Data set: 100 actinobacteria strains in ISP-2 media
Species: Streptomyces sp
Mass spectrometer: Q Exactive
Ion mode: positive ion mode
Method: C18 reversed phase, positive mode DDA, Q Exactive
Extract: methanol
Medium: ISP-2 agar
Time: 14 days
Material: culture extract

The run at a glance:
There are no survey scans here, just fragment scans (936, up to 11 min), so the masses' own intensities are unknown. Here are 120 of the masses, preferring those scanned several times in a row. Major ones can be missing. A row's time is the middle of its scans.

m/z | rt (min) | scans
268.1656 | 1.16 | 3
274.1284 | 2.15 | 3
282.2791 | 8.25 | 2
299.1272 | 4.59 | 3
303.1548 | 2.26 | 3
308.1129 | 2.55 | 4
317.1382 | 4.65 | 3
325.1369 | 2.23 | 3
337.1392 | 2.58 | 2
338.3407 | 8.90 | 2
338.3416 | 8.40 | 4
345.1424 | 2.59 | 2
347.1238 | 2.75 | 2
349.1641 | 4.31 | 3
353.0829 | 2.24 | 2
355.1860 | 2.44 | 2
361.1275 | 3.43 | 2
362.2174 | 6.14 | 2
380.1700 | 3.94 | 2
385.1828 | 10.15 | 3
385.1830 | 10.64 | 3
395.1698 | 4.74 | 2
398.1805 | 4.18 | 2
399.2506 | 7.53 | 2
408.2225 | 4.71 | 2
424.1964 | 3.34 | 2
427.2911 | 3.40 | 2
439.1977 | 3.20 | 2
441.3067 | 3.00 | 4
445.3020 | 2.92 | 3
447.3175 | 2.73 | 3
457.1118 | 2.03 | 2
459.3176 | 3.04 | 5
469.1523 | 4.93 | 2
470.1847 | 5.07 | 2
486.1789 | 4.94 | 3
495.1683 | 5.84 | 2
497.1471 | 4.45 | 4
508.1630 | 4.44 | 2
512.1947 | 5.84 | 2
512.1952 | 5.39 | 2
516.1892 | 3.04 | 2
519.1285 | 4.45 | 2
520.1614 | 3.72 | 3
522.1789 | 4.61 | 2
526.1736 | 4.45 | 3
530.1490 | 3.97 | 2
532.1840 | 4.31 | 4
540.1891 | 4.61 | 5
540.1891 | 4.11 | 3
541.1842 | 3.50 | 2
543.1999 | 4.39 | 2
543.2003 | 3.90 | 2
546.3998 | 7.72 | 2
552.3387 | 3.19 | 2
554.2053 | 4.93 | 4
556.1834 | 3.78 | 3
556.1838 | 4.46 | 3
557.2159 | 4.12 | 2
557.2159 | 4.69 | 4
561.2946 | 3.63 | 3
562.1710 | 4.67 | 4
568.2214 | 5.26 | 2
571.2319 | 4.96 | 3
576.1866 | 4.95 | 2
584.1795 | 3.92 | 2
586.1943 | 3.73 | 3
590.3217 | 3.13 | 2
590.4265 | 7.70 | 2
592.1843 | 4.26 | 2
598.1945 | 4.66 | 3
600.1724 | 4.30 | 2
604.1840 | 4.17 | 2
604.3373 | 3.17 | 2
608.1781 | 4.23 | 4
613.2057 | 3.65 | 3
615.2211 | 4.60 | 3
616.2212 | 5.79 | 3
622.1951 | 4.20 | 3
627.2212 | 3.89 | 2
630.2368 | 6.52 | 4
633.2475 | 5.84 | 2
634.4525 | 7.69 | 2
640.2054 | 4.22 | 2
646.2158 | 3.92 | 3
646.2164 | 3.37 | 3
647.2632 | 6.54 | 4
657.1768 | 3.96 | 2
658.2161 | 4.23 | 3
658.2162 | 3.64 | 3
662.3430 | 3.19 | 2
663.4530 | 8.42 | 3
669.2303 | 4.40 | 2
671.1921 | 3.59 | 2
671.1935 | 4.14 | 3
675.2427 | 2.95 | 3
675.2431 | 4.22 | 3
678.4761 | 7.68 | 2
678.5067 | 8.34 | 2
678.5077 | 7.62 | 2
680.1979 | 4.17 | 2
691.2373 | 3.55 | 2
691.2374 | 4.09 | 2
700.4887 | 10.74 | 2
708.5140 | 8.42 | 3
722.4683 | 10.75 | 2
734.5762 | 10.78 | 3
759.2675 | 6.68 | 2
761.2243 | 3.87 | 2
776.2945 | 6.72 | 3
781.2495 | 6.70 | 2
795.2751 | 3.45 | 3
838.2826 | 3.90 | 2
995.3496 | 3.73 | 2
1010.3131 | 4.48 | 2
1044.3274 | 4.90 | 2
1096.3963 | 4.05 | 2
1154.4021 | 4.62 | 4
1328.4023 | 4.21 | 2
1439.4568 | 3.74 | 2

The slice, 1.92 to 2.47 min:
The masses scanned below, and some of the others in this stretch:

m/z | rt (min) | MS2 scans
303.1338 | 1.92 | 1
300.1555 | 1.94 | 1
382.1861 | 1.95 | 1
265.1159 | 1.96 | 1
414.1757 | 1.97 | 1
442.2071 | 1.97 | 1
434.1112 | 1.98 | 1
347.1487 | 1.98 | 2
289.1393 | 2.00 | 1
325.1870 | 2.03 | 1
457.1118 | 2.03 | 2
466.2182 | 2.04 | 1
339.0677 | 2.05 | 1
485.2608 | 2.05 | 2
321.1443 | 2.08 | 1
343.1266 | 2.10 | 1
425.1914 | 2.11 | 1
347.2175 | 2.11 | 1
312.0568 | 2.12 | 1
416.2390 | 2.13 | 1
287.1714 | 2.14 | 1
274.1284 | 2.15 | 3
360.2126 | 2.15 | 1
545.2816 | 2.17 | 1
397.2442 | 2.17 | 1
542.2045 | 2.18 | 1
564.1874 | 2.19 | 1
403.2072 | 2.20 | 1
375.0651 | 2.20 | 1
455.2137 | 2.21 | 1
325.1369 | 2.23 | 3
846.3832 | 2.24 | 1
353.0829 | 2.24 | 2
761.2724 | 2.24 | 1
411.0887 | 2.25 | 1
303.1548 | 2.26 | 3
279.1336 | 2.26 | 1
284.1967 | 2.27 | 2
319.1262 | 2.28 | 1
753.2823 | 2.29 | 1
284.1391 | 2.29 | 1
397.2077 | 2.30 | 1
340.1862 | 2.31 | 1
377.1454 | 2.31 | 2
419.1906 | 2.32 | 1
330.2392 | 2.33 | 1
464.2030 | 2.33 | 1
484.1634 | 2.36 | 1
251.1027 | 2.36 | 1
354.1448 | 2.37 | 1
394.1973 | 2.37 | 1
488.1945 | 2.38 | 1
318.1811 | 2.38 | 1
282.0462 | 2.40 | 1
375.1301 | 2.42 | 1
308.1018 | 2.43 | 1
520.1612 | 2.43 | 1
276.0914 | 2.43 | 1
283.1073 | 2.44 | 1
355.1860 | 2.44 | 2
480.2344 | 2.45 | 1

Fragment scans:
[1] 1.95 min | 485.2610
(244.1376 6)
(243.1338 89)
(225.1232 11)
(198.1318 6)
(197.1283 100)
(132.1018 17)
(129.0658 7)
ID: The ion is C22H37N4O8+.
Peaks: 129.0658 C5H9N2O2+ | 132.1018 C6H14NO2+ | 197.1283 C10H17N2O2+ | 225.1232 C11H17N2O3+ | 243.1338 C11H19N2O4+

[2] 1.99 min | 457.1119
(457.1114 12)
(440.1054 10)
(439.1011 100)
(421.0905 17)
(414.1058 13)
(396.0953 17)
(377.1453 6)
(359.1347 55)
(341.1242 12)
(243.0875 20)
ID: [M+H]+ of C17H21N4O9P. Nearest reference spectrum flavin mononucleotide, Cc1cc2nc3c(O)nc(=O)nc-3n(CC(O)C(O)C(O)COP(=O)(O)O)c2cc1C; the fit is partial, so an isomer is as likely. Class: Nucleosides, nucleotides, and analogues > Flavin nucleotides.
Peaks: 359.1347 C17H19N4O5+ | 396.0953 C16H19N3O7P+ | 421.0905 C17H18N4O7P+ | 439.1011 C17H20N4O8P+ | 457.1114 precursor

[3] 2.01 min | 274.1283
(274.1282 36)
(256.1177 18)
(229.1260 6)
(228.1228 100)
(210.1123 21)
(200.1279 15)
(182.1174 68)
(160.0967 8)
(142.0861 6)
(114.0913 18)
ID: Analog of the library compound (CCC(NC(CC(=O)O)C(=O)O)C(=O)O); mass difference +54.0470, +C4H6. Likely C12H19NO6, observed as [M+H]+. Treat the relationship as a lead only.
Peaks: 142.0861 C7H12NO2+ | 182.1174 C10H16NO2+ | 200.1279 C10H18NO3+ | 210.1123 C11H16NO3+ | 228.1228 C11H18NO4+ | 274.1282 precursor

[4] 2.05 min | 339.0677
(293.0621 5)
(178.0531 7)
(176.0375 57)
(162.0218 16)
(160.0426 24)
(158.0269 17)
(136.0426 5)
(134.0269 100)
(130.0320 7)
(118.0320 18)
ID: Likely formula C11H18N2O6S2 ([M+H]+, ion C11H19N2O6S2+).
Peaks: 118.0320 C4H8NOS+ | 130.0320 C5H8NOS+ | 134.0269 C4H8NO2S+ | 136.0426 C4H10NO2S+ | 158.0269 C6H8NO2S+ | 160.0426 C6H10NO2S+ | 162.0218 C5H8NO3S+ | 176.0375 C6H10NO3S+ | 178.0531 C6H12NO3S+ | 293.0621 C10H17N2O4S2+

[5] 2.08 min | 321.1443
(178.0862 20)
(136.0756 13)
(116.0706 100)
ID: Likely formula C16H20N2O5 ([M+H]+, ion C16H21N2O5+). Likely class: Carboxylic acids and derivatives.
Peaks: 116.0706 C5H10NO2+ | 136.0756 C8H10NO+ | 178.0862 C10H12NO2+
Candidates for C16H20N2O5 [M+H]+, with the chance of each: CC(=O)NC(Cc1ccc(O)cc1)C(=O)N1CCCC1C(=O)O (in silico): 23% | other: 77%

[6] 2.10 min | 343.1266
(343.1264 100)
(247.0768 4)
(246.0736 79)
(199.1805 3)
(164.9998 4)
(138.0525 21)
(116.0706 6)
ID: Elutes with scan 5, and together they fit one molecule, C16H20N2O5, as [M+H]+ there and [M+Na]+ here. That would make the ion C16H20N2NaO5+.
Peaks: 116.0706 C5H10NO2+ | 138.0525 C5H9NNaO2+ | 246.0736 C11H13NNaO4+ | 343.1264 precursor
Candidates for C16H20N2O5 [M+Na]+, with the chance of each: Z-ala-pro-oh, CC(NC(=O)OCc1ccccc1)C(=O)N1CCCC1C(=O)O: 19% | other: 81%

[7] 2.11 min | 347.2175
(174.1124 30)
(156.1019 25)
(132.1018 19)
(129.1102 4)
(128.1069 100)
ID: The ion is C16H31N2O6+. Likely class: Carboxylic acids and derivatives.
Peaks: 128.1069 C7H14NO+ | 132.1018 C6H14NO2+ | 156.1019 C8H14NO2+ | 174.1124 C8H16NO3+

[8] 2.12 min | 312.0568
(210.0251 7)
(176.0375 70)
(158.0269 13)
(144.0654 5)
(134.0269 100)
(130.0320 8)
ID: Formula candidates: C10H18NO6S2+ 0.62; C12H15N3O3PS+ 0.25. Top candidate: [M+H]+ of C10H17NO6S2. If C10H18NO6S2+: peaks explained: 210.0251 C6H12NO3S2+, 176.0375 C6H10NO3S+, 158.0269 C6H8NO2S+, 144.0654 C6H10NO3+, 134.0269 C4H8NO2S+, 130.0320 C5H8NOS+.

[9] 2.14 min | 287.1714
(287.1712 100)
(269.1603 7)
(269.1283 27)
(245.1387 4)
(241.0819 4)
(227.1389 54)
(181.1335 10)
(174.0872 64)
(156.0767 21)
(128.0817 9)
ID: Likely formula C12H22N4O4 ([M+H]+, ion C12H23N4O4+). Likely class: Carboxylic acids and derivatives.
Peaks: 128.0817 C5H10N3O+ | 156.0767 C6H10N3O2+ | 174.0872 C6H12N3O3+ | 181.1335 C10H17N2O+ | 227.1389 C11H19N2O3+ | 269.1603 C12H21N4O3+ | 287.1712 precursor

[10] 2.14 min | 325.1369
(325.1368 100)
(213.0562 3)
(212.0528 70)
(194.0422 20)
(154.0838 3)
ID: Likely formula C13H22N2O6 ([M+Na]+, ion C13H22N2NaO6+). Likely class: Carboxylic acids and derivatives.
Peaks: 154.0838 C6H13NNaO2+ | 194.0422 C7H9NNaO4+ | 212.0528 C7H11NNaO5+ | 325.1368 precursor

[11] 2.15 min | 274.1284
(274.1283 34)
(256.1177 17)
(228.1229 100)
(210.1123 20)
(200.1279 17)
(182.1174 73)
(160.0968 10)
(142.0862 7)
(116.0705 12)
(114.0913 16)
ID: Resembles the [M+H]+ spectrum of a known compound (CCC(NC(CC(=O)O)C(=O)O)C(=O)O, m/z 220.0816); the precursor differs by +C4H6. So [M+H]+ of C12H19NO6. The link is tentative.
Peaks: 142.0862 C7H12NO2+ | 182.1174 C10H16NO2+ | 200.1279 C10H18NO3+ | 210.1123 C11H16NO3+ | 228.1229 C11H18NO4+ | 274.1283 precursor

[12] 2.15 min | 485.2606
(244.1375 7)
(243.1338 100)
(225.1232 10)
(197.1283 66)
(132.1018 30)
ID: The ion is C22H37N4O8+.
Peaks: 132.1018 C6H14NO2+ | 197.1283 C10H17N2O2+ | 225.1232 C11H17N2O3+ | 243.1338 C11H19N2O4+

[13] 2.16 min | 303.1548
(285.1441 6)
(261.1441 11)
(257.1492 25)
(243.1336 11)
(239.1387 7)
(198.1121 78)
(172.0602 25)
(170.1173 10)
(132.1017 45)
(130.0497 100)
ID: Appears at about the same time as scan 10, and the two masses fit one molecule, C13H22N2O6, as [M+Na]+ there and [M+H]+ here. So this ion is probably C13H23N2O6+.
Peaks: 130.0497 C5H8NO3+ | 132.1017 C6H14NO2+ | 170.1173 C9H16NO2+ | 172.0602 C7H10NO4+ | 198.1121 C10H16NO3+ | 239.1387 C12H19N2O3+ | 243.1336 C11H19N2O4+ | 257.1492 C12H21N2O4+ | 261.1441 C11H21N2O5+ | 285.1441 C13H21N2O5+
Candidates for C13H22N2O6 [M+H]+, with the chance of each: CC(=O)NC(CCC(=O)NC(CC(C)C)C(=O)O)C(=O)O (in silico): 9% | CCC(C)C(NC(=O)CCC(NC(C)=O)C(=O)O)C(=O)O (in silico): 4% | other: 87%

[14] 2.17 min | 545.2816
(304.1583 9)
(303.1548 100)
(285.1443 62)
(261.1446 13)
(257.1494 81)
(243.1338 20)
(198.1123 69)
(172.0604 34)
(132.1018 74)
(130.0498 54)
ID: Best ion formula, uncertain: C24H41N4O10+.
Peaks: 130.0498 C5H8NO3+ | 132.1018 C6H14NO2+ | 172.0604 C7H10NO4+ | 198.1123 C10H16NO3+ | 243.1338 C11H19N2O4+ | 257.1494 C12H21N2O4+ | 261.1446 C11H21N2O5+ | 285.1443 C13H21N2O5+ | 303.1548 C13H23N2O6+

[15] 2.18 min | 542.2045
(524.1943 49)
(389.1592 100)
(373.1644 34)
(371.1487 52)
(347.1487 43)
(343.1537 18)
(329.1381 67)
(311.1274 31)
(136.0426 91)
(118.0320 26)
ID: Precursor loses H2O to 524.1943. Formula candidates: C25H36NO10S+ 0.80. If C25H36NO10S+: peaks explained: 524.1943 C25H34NO9S+, 389.1592 C21H25O7+, 373.1644 C21H25O6+, 371.1487 C21H23O6+, 347.1487 C19H23O6+, 343.1537 C20H23O5+, 329.1381 C19H21O5+, 311.1274 C19H19O4+, 136.0426 C4H10NO2S+, 118.0320 C4H8NOS+.

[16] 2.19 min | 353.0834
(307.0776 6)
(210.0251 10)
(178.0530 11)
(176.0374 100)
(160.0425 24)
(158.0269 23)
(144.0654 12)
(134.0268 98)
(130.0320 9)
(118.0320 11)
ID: Likely formula C12H20N2O6S2 ([M+H]+, ion C12H21N2O6S2+). Likely class: Carboxylic acids and derivatives.
Peaks: 118.0320 C4H8NOS+ | 130.0320 C5H8NOS+ | 134.0268 C4H8NO2S+ | 144.0654 C6H10NO3+ | 158.0269 C6H8NO2S+ | 160.0425 C6H10NO2S+ | 176.0374 C6H10NO3S+ | 178.0530 C6H12NO3S+ | 210.0251 C6H12NO3S2+ | 307.0776 C11H19N2O4S2+
Candidates for C12H20N2O6S2 [M+H]+, with the chance of each: CC(=O)NC(CCSSCCC(NC(C)=O)C(=O)O)C(=O)O: 48% | other: 52%

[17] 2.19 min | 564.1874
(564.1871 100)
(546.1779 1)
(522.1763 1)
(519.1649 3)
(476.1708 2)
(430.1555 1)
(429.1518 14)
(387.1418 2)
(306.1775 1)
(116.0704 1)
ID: Precursor loses H2O to 546.1779, CH3NO to 519.1649. By mass alone: 116.0704 C5H10NO2+.

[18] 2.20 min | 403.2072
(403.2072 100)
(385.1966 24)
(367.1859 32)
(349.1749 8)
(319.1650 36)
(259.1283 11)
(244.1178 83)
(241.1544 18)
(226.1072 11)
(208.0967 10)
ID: Likely formula C18H30N2O8 ([M+H]+, ion C18H31N2O8+). Likely class: Carboxylic acids and derivatives.
Peaks: 208.0967 C11H14NO3+ | 226.1072 C11H16NO4+ | 241.1544 C12H21N2O3+ | 244.1178 C11H18NO5+ | 259.1283 C11H19N2O5+ | 319.1650 C17H23N2O4+ | 349.1749 C18H25N2O5+ | 367.1859 C18H27N2O6+ | 385.1966 C18H29N2O7+ | 403.2072 precursor

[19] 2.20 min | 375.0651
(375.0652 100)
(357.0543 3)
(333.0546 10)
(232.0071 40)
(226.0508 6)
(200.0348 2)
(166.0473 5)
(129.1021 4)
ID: Appears at about the same time as scan 16, and together they fit one molecule, C12H20N2O6S2, as [M+H]+ there and [M+Na]+ here. So this ion is probably C12H20N2NaO6S2+.
Peaks: 129.1021 C6H13N2O+ | 166.0473 C6H9NNaO3+ | 226.0508 C8H13NNaO3S+ | 232.0071 C6H11NNaO3S2+ | 333.0546 C10H18N2NaO5S2+ | 357.0543 C12H18N2NaO5S2+ | 375.0652 precursor
Candidates for C12H20N2O6S2 [M+Na]+, with the chance of each: COC(=O)C(CSSCC(NC(C)=O)C(=O)OC)NC(C)=O: 20% | other: 80%

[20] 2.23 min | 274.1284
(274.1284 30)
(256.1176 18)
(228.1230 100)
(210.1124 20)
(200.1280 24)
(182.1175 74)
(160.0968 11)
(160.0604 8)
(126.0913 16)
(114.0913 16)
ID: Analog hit: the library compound | CCC(NC(CC(=O)O)C(=O)O)C(=O)O | [M+H]+ | delta +54.0470 | +C4H6. Likely C12H19NO6, observed as [M+H]+. Treat the relationship as a lead only.
Peaks: 160.0604 C6H10NO4+ | 182.1175 C10H16NO2+ | 200.1280 C10H18NO3+ | 210.1124 C11H16NO3+ | 228.1230 C11H18NO4+ | 274.1284 precursor

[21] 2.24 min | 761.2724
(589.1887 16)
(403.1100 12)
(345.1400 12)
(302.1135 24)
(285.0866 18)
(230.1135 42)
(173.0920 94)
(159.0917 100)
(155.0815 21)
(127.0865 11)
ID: Likely formula C32H40N8O14 ([M+H]+, ion C32H41N8O14+). Likely class: Polypeptides.
Peaks: 127.0865 C6H11N2O+ | 155.0815 C7H11N2O2+ | 159.0917 C10H11N2+ | 173.0920 C7H13N2O3+ | 230.1135 C9H16N3O4+ | 285.0866 C15H13N2O4+
Candidates for C32H40N8O14 [M+H]+, with the chance of each: NC(CC(=O)O)C(=O)NC(CC(=O)O)C(=O)NC(Cc1c[nH]c2ccccc12)C(=O)NC(CC(=O)O)C(=O)NCC(=O)N1CCCC1C(=O)NCC(=O)O (in silico): 7% | NC(Cc1c[nH]c2ccccc12)C(=O)NC(CC(=O)O)C(=O)NC(CC(=O)O)C(=O)NC(CC(=O)O)C(=O)NCC(=O)N1CCCC1C(=O)NCC(=O)O (in silico): 3% | other: 90%

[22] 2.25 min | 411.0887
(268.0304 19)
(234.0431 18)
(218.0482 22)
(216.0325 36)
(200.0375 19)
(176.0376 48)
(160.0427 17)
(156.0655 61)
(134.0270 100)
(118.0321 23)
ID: Formula candidates: C14H23N2O8S2+ 0.78. Top candidate: [M+H]+ of C14H22N2O8S2. If C14H23N2O8S2+: assigned product ions: 268.0304 C8H14NO5S2+, 234.0431 C8H12NO5S+, 218.0482 C8H12NO4S+, 216.0325 C8H10NO4S+, 200.0375 C8H10NO3S+, 176.0376 C6H10NO3S+, 160.0427 C6H10NO2S+, 156.0655 C7H10NO3+, 134.0270 C4H8NO2S+, 118.0321 C4H8NOS+.

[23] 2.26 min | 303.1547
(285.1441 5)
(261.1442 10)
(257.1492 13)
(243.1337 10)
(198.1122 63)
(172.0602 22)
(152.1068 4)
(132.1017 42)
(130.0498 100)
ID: Elutes with scan 10, and together they fit one molecule, C13H22N2O6, as [M+Na]+ there and [M+H]+ here. So this ion is probably C13H23N2O6+.
Peaks: 130.0498 C5H8NO3+ | 132.1017 C6H14NO2+ | 152.1068 C9H14NO+ | 172.0602 C7H10NO4+ | 198.1122 C10H16NO3+ | 243.1337 C11H19N2O4+ | 257.1492 C12H21N2O4+ | 261.1442 C11H21N2O5+ | 285.1441 C13H21N2O5+
Candidates for C13H22N2O6 [M+H]+, with the chance of each: CC(=O)NC(CCC(=O)NC(CC(C)C)C(=O)O)C(=O)O (in silico): 9% | CCC(C)C(NC(=O)CCC(NC(C)=O)C(=O)O)C(=O)O (in silico): 4% | other: 87%

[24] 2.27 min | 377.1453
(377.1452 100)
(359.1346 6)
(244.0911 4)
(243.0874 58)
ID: Likely Riboflavin, Cc1cc2nc3c(=O)[nH]c(=O)nc-3n(CC(O)C(O)C(O)CO)c2cc1C (C17H20N4O6, [M+H]+). Likely class: Pteridines and derivatives.
Peaks: 359.1346 C17H19N4O5+ | 377.1452 precursor
Candidates for C17H20N4O6 [M+H]+, with the chance of each: Riboflavin, Cc1cc2nc3c(=O)[nH]c(=O)nc-3n(CC(O)C(O)C(O)CO)c2cc1C: 90% | other: 10%

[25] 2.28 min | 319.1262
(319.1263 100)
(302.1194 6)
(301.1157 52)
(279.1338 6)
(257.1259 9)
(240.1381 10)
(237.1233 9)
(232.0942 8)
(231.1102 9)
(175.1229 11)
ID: Likely formula C14H20N2O5 ([M+Na]+, ion C14H20N2NaO5+).
Peaks: 175.1229 C11H15N2+ | 231.1102 C11H16N2NaO2+ | 232.0942 C11H15NNaO3+ | 237.1233 C12H17N2O3+ | 257.1259 C13H18N2NaO2+ | 279.1338 C14H19N2O4+ | 301.1157 C14H18N2NaO4+ | 319.1263 precursor
Candidates for C14H20N2O5 [M+Na]+, with the chance of each: CC(=O)NC(CCCCn1c(C=O)ccc1CO)C(=O)O (in silico): 9% | CC=CC1CC(C(=O)O)N2C(=O)CC(O)C(NC(C)=O)C12: 4% | other: 87%

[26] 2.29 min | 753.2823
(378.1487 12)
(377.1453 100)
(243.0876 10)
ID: Appears at about the same time as scan 24, and the two masses fit one molecule, C17H20N4O6, as [M+H]+ there and [2M+H]+ here. The ion is then C34H41N8O12+.

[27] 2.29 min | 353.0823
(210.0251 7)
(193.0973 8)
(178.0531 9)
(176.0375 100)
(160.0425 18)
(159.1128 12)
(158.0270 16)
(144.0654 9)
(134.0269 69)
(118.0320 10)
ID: Likely formula C12H20N2O6S2 ([M+H]+, ion C12H21N2O6S2+). Likely class: Carboxylic acids and derivatives.
Peaks: 118.0320 C4H8NOS+ | 134.0269 C4H8NO2S+ | 144.0654 C6H10NO3+ | 158.0270 C6H8NO2S+ | 159.1128 C7H15N2O2+ | 160.0425 C6H10NO2S+ | 176.0375 C6H10NO3S+ | 178.0531 C6H12NO3S+ | 193.0973 C10H13N2O2+ | 210.0251 C6H12NO3S2+
Candidates for C12H20N2O6S2 [M+H]+, with the chance of each: CC(=O)NC(CCSSCCC(NC(C)=O)C(=O)O)C(=O)O: 48% | other: 52%

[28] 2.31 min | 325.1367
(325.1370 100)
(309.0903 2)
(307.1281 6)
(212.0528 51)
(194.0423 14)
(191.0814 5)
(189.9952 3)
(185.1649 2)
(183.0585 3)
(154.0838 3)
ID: Likely formula C13H22N2O6 ([M+Na]+, ion C13H22N2NaO6+). This scan alone may not settle the call.
Peaks: 154.0838 C6H13NNaO2+ | 185.1649 C10H21N2O+ | 191.0814 C10H11N2O2+ | 194.0423 C7H9NNaO4+ | 212.0528 C7H11NNaO5+ | 307.1281 C13H20N2NaO5+ | 325.1370 precursor

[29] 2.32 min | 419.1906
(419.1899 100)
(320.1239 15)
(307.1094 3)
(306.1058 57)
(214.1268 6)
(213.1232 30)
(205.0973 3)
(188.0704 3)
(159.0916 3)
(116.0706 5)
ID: Likely formula C18H28N4O6 ([M+Na]+, ion C18H28N4NaO6+).
Peaks: 116.0706 C5H10NO2+ | 159.0916 C10H11N2+ | 188.0704 C11H10NO2+ | 205.0973 C11H13N2O2+ | 213.1232 C10H17N2O3+ | 306.1058 C12H17N3NaO5+ | 320.1239 C15H18N3O5+ | 419.1899 precursor

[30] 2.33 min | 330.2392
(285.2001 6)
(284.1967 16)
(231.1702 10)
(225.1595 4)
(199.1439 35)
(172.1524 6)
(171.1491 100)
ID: Likely formula C16H31N3O4 ([M+H]+, ion C16H32N3O4+).
Peaks: 171.1491 C9H19N2O+ | 199.1439 C10H19N2O2+ | 225.1595 C12H21N2O2+ | 231.1702 C11H23N2O3+ | 284.1967 C14H26N3O3+
Candidates for C16H31N3O4 [M+H]+, with the chance of each: Val-Val-Ile, CCC(C)C(NC(=O)C(NC(=O)C(N)C(C)C)C(C)C)C(=O)O: 25% | Val-Val-Leu, CC(C)CC(NC(=O)C(NC(=O)C(N)C(C)C)C(C)C)C(=O)O: 16% | other: 59%

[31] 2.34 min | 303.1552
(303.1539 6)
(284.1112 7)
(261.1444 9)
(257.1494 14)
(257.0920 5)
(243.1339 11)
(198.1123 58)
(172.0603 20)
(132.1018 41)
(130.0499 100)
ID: This mass peaks at the same time as that of scan 10, and the two masses fit one molecule, C13H22N2O6, as [M+Na]+ there and [M+H]+ here. The ion is then C13H23N2O6+.
Peaks: 130.0499 C5H8NO3+ | 132.1018 C6H14NO2+ | 172.0603 C7H10NO4+ | 198.1123 C10H16NO3+ | 243.1339 C11H19N2O4+ | 257.1494 C12H21N2O4+ | 261.1444 C11H21N2O5+ | 303.1539 precursor
Candidates for C13H22N2O6 [M+H]+, with the chance of each: CC(=O)NC(CCC(=O)NC(CC(C)C)C(=O)O)C(=O)O (in silico): 9% | CCC(C)C(NC(=O)CCC(NC(C)=O)C(=O)O)C(=O)O (in silico): 4% | other: 87%

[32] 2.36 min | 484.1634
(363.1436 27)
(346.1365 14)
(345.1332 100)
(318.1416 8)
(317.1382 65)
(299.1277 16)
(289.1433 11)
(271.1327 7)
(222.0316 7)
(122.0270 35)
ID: Likely formula C22H29NO9S ([M+H]+, ion C22H30NO9S+).
Peaks: 122.0270 C3H8NO2S+ | 271.1327 C17H19O3+ | 289.1433 C17H21O4+ | 299.1277 C18H19O4+

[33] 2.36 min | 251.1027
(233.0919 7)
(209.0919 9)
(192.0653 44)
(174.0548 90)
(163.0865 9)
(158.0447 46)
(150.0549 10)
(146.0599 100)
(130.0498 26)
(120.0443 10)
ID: C12H14N2O4, [M+H]+: CC(=O)NC(CC(=O)c1ccccc1N)C(=O)O or an isomer (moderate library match).
Peaks: 120.0443 C7H6NO+ | 130.0498 C5H8NO3+ | 146.0599 C9H8NO+ | 150.0549 C8H8NO2+ | 158.0447 C6H8NO4+ | 163.0865 C9H11N2O+ | 174.0548 C10H8NO2+ | 192.0653 C10H10NO3+ | 209.0919 C10H13N2O3+ | 233.0919 C12H13N2O3+

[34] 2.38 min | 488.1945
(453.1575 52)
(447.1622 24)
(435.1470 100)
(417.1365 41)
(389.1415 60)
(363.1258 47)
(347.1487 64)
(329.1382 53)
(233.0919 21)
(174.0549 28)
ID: Best ion formula, uncertain: C22H34NO9S+.
Peaks: 174.0549 C10H8NO2+ | 329.1382 C19H21O5+ | 347.1487 C19H23O6+ | 389.1415 C21H25O5S+ | 417.1365 C22H25O6S+ | 435.1470 C22H27O7S+ | 453.1575 C22H29O8S+

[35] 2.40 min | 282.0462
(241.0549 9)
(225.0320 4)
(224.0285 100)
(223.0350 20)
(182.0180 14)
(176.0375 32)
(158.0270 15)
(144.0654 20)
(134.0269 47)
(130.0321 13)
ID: Formula candidates: C11H13N3O2PS+ 0.13.

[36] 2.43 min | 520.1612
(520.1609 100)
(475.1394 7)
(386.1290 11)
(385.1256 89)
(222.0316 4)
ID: Likely formula C23H31NO9S ([M+Na]+, ion C23H31NNaO9S+). This ion alone may not settle the call.
Peaks: 385.1256 C19H22NaO7+ | 475.1394 C22H28NaO8S+ | 520.1609 precursor

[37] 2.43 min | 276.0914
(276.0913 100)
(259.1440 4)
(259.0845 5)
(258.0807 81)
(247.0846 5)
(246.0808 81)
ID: Best ion formula, uncertain: C12H14N5OS+. This ion alone may not settle the call.
Peaks: 246.0808 C11H12N5S+ | 258.0807 C12H12N5S+ | 276.0913 precursor

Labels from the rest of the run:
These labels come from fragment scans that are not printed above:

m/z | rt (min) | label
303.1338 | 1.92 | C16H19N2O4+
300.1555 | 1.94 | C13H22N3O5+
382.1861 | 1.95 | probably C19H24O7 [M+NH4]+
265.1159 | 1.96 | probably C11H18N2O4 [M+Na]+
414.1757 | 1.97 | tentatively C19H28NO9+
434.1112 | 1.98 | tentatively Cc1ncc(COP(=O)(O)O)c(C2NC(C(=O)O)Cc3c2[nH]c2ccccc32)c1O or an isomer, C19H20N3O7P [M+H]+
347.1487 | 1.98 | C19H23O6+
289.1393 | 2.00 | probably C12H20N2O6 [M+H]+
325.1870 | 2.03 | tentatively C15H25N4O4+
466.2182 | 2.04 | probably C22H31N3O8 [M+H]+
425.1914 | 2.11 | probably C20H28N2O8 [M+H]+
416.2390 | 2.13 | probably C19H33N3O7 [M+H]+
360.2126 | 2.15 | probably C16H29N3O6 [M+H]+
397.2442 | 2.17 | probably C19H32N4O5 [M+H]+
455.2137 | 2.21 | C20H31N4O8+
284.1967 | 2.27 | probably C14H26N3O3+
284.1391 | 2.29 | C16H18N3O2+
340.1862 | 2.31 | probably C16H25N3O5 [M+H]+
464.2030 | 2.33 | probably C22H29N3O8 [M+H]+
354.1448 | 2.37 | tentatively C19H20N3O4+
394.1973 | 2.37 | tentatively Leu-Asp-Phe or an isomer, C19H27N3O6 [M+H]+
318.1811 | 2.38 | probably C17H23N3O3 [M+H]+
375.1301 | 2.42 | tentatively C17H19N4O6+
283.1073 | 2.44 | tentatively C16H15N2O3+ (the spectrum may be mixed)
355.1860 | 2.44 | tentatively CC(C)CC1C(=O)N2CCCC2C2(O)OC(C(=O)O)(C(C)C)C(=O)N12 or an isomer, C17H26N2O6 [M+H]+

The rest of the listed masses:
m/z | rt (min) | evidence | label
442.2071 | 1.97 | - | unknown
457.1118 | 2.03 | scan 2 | tentatively flavin mononucleotide or an isomer, C17H21N4O9P [M+H]+
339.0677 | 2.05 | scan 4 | probably C11H18N2O6S2 [M+H]+
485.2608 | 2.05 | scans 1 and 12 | C22H37N4O8+
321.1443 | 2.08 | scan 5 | probably C16H20N2O5 [M+H]+
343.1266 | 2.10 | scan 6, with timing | probably [M+Na]+ of the molecule that gives 321.1443 (C16H20N2O5)
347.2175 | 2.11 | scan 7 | C16H31N2O6+
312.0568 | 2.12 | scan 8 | unknown
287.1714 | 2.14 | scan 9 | probably C12H22N4O4 [M+H]+
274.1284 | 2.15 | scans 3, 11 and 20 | probably C12H19NO6 [M+H]+
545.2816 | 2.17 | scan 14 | tentatively C24H41N4O10+
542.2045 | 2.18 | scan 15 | unknown
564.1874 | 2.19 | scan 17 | unknown
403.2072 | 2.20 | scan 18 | probably C18H30N2O8 [M+H]+
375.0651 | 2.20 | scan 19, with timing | probably [M+Na]+ of the molecule that gives 353.0829 (C12H20N2O6S2)
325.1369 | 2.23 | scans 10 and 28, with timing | probably [M+Na]+ of the molecule that gives 303.1548 (C13H22N2O6)
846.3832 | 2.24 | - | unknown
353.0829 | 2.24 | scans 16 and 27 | probably C12H20N2O6S2 [M+H]+
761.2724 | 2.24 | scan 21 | probably C32H40N8O14 [M+H]+
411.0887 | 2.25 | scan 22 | unknown
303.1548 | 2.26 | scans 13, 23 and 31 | probably C13H22N2O6 [M+H]+
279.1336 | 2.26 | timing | probably [M+H-H2O]+ of the molecule that gives 319.1262 (C14H20N2O5)
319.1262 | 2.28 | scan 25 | probably C14H20N2O5 [M+Na]+
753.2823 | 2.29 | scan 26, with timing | probably [2M+H]+ of the molecule that gives 377.1454 (likely Riboflavin)
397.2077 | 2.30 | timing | probably [M+H]+ of the molecule that gives 419.1906 (C18H28N4O6)
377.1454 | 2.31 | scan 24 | likely Riboflavin, C17H20N4O6 [M+H]+
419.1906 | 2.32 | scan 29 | probably C18H28N4O6 [M+Na]+
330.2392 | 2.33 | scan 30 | probably C16H31N3O4 [M+H]+
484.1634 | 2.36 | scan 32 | probably C22H29NO9S [M+H]+
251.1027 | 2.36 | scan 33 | tentatively CC(=O)NC(CC(=O)c1ccccc1N)C(=O)O or an isomer, C12H14N2O4 [M+H]+
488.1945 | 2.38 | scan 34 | tentatively C22H34NO9S+
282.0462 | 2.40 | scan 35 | unknown
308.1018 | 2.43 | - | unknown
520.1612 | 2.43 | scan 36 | probably C23H31NO9S [M+Na]+
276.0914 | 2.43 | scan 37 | tentatively C12H14N5OS+
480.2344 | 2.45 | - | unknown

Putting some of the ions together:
- At 2.08 min, 2 masses probably come from one molecule, C16H20N2O5: 321.1443 [M+H]+ and 343.1266 [M+Na]+.
- At 2.24 min, 2 masses probably come from one molecule, C12H20N2O6S2: 353.0829 [M+H]+ and 375.0651 [M+Na]+.
- At 2.26 min, 2 masses probably come from one molecule, C13H22N2O6: 303.1548 [M+H]+ and 325.1369 [M+Na]+.
- At 2.28 min, 2 masses probably come from one molecule, C14H20N2O5: 319.1262 [M+Na]+ and 279.1336 [M+H-H2O]+.
- At 2.31 min, 2 masses probably come from one molecule, likely Riboflavin (C17H20N4O6): 377.1454 [M+H]+ and 753.2823 [2M+H]+.
- At 2.32 min, 2 masses probably come from one molecule, C18H28N4O6: 419.1906 [M+Na]+ and 397.2077 [M+H]+.